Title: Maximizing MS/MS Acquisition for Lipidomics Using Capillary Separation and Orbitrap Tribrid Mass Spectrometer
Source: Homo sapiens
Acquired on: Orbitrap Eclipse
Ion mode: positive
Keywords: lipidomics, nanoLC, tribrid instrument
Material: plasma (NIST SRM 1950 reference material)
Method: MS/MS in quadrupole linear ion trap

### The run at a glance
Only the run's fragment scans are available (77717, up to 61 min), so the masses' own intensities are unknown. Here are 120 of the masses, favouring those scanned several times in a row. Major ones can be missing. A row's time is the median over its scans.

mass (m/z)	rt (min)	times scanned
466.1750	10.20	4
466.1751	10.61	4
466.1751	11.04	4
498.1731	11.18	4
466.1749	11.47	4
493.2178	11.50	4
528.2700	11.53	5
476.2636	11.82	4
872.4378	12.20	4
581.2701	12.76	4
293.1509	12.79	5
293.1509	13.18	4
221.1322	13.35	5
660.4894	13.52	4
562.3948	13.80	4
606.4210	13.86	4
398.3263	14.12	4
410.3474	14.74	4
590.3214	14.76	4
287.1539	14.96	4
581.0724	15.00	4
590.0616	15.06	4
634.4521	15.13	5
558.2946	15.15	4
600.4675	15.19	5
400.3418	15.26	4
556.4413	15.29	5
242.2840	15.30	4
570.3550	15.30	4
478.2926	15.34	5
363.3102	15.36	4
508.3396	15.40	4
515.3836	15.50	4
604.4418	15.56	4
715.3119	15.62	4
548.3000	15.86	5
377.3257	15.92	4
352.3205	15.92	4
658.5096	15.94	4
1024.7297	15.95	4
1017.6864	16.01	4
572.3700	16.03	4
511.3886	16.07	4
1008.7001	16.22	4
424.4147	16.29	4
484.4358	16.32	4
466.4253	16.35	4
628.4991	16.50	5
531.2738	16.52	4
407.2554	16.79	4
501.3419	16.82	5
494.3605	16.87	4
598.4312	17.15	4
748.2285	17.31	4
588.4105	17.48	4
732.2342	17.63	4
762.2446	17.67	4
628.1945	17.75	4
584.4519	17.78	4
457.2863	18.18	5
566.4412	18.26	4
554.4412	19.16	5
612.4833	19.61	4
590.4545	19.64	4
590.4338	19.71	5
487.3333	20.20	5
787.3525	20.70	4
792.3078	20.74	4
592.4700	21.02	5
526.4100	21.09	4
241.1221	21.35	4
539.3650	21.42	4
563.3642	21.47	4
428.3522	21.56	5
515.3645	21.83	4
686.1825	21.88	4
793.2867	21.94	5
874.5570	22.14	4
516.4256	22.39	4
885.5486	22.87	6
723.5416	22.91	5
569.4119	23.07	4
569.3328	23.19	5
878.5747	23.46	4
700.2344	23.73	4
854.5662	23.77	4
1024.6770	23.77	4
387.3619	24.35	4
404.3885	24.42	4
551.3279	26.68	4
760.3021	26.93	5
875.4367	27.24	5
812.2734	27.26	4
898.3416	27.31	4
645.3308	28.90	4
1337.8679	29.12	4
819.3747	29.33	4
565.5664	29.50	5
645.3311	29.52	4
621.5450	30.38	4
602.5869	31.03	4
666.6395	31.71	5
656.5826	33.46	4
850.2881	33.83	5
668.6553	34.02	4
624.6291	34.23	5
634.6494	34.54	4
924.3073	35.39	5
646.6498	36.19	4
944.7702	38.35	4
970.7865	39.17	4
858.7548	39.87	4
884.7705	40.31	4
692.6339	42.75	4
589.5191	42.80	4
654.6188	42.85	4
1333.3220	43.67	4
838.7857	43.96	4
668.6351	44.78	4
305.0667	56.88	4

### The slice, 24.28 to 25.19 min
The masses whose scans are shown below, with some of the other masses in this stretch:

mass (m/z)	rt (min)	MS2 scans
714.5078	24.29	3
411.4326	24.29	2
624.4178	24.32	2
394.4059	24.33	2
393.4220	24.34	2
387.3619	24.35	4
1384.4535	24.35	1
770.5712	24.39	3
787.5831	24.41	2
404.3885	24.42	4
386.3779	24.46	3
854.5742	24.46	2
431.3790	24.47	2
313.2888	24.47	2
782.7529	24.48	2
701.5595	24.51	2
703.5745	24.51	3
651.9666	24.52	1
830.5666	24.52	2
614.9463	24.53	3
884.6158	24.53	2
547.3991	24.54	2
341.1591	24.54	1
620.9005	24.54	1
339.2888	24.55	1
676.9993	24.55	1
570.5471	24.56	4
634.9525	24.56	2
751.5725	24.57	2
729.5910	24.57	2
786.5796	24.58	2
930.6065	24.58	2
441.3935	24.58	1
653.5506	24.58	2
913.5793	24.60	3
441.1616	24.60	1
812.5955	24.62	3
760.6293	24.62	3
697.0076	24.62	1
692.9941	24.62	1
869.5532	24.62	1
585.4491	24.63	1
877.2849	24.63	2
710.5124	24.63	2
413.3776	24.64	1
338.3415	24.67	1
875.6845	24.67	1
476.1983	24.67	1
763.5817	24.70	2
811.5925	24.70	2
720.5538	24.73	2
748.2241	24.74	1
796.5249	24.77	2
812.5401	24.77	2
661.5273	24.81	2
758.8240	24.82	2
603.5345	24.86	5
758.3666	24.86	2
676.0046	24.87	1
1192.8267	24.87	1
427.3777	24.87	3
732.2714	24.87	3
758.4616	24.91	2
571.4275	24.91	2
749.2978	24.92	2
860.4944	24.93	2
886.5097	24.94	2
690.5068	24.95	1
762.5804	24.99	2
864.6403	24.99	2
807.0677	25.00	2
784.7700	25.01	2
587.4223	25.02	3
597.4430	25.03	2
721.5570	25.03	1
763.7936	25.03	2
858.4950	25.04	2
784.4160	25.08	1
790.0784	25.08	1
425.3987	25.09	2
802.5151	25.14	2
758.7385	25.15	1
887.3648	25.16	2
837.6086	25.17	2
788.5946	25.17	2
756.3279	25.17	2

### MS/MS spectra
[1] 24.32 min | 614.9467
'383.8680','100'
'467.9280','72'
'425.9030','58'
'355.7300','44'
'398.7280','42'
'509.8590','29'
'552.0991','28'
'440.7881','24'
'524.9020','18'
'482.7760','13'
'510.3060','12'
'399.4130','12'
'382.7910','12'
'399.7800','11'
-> Reads as inorganic or metal-containing ion.

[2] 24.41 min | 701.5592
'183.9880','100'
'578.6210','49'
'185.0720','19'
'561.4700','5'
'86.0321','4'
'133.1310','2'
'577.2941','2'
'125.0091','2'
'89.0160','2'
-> The ion is C39H78N2O6P+. This scan alone may not settle the call.

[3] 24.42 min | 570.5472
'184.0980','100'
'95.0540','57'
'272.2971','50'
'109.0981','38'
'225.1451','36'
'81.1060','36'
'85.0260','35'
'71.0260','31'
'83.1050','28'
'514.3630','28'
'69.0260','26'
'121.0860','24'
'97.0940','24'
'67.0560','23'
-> No confident formula. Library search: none.

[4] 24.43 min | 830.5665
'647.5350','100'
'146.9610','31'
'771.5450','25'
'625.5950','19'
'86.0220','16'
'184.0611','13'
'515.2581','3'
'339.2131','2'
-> Likely formula C46H82NO8P ([M+Na]+, ion C46H82NNaO8P+). Likely class: Glycerophospholipids. This scan alone may not settle the call.

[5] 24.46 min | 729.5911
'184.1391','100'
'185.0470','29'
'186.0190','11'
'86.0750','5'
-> The ion is C41H82N2O6P+. This scan alone may not settle the call.

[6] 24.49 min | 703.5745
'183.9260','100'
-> Tentative composition C39H80N2O6P+. This scan alone may not settle the call. Some main peaks are unassigned, so the spectrum may be mixed.

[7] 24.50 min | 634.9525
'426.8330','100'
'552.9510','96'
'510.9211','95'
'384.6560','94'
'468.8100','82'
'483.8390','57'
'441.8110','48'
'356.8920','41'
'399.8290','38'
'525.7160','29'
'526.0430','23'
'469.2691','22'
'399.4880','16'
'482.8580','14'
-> Reads as inorganic or metal-containing ion.

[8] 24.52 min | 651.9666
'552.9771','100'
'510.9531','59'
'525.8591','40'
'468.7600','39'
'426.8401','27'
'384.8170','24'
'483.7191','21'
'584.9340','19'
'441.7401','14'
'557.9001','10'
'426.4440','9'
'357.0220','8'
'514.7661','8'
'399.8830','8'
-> Reads as inorganic or metal-containing ion.

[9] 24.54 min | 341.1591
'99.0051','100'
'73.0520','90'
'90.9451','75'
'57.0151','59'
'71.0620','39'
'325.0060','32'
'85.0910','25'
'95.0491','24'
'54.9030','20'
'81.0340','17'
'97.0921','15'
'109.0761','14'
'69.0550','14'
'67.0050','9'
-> No confident formula. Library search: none.

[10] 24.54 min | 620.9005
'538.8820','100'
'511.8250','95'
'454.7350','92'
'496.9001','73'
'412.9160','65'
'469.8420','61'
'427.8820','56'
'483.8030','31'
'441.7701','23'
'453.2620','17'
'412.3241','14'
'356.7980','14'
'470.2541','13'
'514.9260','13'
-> Reads as inorganic or metal-containing ion.

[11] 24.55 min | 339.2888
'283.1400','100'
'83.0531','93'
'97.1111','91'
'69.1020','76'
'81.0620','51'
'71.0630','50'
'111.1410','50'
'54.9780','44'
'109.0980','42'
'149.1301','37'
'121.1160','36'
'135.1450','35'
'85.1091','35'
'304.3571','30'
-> No confident formula. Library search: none.

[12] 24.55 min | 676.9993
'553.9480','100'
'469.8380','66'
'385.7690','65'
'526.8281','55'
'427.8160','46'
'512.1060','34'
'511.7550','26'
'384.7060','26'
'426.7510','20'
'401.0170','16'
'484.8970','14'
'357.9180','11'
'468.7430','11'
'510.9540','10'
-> Reads as inorganic or metal-containing ion.

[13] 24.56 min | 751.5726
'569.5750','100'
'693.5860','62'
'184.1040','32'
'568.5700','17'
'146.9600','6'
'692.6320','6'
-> Tentatively the lipid SM 36:2;O2 (C41H81N2O6P, [M+Na]+). Another ion of the same compound would help confirm this.

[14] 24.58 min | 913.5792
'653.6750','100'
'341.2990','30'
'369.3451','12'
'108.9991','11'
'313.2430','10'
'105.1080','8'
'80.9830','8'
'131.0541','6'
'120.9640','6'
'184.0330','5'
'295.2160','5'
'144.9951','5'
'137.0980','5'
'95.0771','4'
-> Tentative composition C49H86O13P+. Another ion of the same compound would help confirm this. Some main peaks are unassigned, so the spectrum may be mixed.

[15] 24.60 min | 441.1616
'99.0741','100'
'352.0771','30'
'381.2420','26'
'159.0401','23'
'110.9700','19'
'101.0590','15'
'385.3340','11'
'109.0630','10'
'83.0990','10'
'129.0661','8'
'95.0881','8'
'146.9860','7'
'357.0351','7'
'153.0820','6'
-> No confident formula. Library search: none.

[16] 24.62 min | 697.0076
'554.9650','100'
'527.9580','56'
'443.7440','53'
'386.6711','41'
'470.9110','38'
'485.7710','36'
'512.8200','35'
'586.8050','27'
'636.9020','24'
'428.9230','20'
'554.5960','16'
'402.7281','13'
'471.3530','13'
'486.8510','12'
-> Reads as inorganic or metal-containing ion.

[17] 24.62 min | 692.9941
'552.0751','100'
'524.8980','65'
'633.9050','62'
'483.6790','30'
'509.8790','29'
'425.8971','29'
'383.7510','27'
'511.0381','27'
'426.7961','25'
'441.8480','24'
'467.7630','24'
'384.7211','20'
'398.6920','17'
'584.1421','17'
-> Reads as inorganic or metal-containing ion.

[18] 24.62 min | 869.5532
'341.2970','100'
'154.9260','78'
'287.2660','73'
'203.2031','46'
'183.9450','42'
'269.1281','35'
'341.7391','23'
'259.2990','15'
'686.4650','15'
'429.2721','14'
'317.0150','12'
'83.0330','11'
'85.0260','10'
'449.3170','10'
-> Tentatively the lipid PI 38:4 (C47H83O13P, [M+H-H2O]+). Some main peaks are unassigned, so the spectrum may be mixed.

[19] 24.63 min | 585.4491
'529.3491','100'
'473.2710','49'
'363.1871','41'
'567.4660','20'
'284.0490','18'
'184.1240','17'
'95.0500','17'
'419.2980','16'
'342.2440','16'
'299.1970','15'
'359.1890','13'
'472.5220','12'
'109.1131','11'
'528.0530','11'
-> No confident formula. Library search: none.

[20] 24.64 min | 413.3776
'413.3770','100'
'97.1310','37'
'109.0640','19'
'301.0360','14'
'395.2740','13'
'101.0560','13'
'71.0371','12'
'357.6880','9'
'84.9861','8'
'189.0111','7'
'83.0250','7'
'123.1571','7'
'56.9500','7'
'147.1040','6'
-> Tentative composition C29H49O+.

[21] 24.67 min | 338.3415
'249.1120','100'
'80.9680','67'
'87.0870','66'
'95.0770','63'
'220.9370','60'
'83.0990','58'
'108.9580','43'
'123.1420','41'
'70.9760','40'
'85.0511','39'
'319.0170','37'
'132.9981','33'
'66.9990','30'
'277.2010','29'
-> No confident formula. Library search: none.

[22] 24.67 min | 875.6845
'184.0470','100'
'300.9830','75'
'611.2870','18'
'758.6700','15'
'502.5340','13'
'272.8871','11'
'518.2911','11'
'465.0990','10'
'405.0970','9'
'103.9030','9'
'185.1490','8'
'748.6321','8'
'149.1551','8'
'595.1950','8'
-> Tentative composition C48H96N2O9P+. This scan alone may not settle the call.

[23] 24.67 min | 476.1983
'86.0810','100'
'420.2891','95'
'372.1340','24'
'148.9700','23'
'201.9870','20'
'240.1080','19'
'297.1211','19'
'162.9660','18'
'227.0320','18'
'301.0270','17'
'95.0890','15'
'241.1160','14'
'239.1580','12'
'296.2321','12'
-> No confident formula. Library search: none.

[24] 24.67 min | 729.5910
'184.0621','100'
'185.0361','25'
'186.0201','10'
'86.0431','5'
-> Comes out with scan 13, and together they fit one molecule, C41H81N2O6P, as [M+Na]+ there and [M+H]+ here. The ion is then C41H82N2O6P+.

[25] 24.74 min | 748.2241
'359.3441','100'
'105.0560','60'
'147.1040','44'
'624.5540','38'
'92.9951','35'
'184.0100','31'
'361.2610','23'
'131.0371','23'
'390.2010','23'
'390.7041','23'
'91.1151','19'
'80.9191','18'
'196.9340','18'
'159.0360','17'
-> No confident formula. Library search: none.

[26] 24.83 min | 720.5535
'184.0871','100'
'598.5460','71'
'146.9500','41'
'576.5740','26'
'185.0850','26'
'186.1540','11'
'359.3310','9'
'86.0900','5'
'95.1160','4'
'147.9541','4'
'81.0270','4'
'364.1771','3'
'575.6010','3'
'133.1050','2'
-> Tentative composition C39H79NO8P+.

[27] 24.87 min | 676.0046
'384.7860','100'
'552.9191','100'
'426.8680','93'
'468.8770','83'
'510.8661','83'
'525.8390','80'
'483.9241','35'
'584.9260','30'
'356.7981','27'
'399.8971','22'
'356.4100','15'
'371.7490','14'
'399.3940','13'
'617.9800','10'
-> Reads as inorganic or metal-containing ion.

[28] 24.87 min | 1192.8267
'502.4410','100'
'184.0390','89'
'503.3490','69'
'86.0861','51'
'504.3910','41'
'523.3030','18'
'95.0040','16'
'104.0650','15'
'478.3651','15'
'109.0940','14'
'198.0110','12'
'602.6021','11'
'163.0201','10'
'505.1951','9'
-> Tentative composition C60H110N11O13+.

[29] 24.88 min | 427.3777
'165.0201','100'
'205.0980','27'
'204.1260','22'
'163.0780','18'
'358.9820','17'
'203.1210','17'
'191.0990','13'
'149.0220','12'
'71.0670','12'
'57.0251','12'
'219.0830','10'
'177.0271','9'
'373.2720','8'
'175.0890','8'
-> The ion is C26H51O4+. This scan alone may not settle the call. Some main peaks are unassigned, so the spectrum may be mixed.

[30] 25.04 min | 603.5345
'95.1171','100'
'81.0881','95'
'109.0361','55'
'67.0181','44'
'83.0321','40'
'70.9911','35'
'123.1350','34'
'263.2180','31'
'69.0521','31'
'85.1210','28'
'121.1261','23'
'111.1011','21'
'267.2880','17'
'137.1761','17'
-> The ion is C39H71O4+. This scan alone may not settle the call.

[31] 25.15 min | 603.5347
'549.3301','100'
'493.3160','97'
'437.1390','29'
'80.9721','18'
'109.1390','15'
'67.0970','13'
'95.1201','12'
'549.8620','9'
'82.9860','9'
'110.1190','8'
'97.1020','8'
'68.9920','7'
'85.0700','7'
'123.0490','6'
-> Tentative composition C39H71O4+. Some main peaks are unassigned, so the spectrum may be mixed.

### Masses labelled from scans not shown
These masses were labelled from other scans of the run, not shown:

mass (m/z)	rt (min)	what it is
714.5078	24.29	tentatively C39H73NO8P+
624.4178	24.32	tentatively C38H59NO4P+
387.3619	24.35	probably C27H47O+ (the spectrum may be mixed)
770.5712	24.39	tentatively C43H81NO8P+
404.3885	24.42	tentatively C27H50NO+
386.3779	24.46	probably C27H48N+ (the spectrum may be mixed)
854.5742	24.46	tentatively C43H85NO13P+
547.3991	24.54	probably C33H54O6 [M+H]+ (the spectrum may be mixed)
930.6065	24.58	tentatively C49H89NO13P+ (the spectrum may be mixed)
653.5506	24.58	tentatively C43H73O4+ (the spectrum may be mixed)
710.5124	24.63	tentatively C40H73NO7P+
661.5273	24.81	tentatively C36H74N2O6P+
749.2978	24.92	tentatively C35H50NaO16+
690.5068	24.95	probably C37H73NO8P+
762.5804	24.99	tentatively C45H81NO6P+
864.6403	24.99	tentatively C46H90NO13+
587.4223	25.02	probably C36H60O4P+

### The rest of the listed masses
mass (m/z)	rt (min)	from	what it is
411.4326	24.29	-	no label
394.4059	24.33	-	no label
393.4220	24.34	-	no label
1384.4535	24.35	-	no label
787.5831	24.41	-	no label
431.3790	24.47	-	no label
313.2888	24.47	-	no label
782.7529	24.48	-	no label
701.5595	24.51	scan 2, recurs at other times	probably C39H78N2O6P+ (perhaps background, or a peak's tail)
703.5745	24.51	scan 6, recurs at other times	tentatively C39H80N2O6P+ (the spectrum may be mixed) (perhaps background, or a peak's tail)
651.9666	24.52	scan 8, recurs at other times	probably an inorganic or metal-containing ion (perhaps background, or a peak's tail)
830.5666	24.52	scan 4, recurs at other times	probably C46H82NO8P [M+Na]+ (perhaps background, or a peak's tail)
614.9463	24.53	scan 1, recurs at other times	probably an inorganic or metal-containing ion (perhaps background, or a peak's tail)
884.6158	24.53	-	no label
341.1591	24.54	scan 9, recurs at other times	no label (perhaps background, or a peak's tail)
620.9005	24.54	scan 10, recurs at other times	probably an inorganic or metal-containing ion (perhaps background, or a peak's tail)
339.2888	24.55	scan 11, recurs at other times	no label (perhaps background, or a peak's tail)
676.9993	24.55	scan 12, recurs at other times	probably an inorganic or metal-containing ion (perhaps background, or a peak's tail)
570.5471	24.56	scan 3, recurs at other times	no label (perhaps background, or a peak's tail)
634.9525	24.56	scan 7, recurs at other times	probably an inorganic or metal-containing ion (perhaps background, or a peak's tail)
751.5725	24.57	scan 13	tentatively SM 36:2;O2, C41H81N2O6P [M+Na]+
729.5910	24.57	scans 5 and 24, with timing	probably [M+H]+ of the molecule that gives 751.5725 (tentatively SM 36:2;O2)
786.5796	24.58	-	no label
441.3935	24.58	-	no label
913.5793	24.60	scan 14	tentatively C49H86O13P+ (the spectrum may be mixed)
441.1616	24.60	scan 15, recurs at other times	no label (perhaps background, or a peak's tail)
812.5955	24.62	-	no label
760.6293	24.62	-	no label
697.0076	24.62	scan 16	probably an inorganic or metal-containing ion
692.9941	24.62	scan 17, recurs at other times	probably an inorganic or metal-containing ion (perhaps background, or a peak's tail)
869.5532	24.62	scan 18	tentatively PI 38:4, C47H83O13P [M+H-H2O]+ (the spectrum may be mixed)
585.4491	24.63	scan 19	no label
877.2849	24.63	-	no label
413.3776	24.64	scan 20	tentatively C29H49O+
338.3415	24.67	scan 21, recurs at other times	no label (perhaps background, or a peak's tail)
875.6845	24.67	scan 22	tentatively C48H96N2O9P+
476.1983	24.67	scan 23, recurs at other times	no label (perhaps background, or a peak's tail)
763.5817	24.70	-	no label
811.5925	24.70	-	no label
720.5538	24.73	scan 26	tentatively C39H79NO8P+
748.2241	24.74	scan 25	no label
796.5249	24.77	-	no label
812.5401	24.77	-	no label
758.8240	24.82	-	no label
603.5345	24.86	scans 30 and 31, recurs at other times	probably C39H71O4+ (perhaps background, or a peak's tail)
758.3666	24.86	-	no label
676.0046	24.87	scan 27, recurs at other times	probably an inorganic or metal-containing ion (perhaps background, or a peak's tail)
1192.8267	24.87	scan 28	tentatively C60H110N11O13+
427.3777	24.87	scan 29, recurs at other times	probably C26H51O4+ (the spectrum may be mixed) (perhaps background, or a peak's tail)
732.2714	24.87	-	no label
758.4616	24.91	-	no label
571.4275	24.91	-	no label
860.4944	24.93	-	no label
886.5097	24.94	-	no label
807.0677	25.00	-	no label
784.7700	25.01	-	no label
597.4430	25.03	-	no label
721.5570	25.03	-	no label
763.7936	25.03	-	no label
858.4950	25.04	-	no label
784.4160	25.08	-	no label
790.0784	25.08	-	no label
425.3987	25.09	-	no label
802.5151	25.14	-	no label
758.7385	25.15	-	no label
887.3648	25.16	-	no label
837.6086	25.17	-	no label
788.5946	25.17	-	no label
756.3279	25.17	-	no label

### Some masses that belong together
- At 24.57 min, 2 masses probably come from one molecule, tentatively SM 36:2;O2 (C41H81N2O6P): 751.5725 [M+Na]+ and 729.5910 [M+H]+.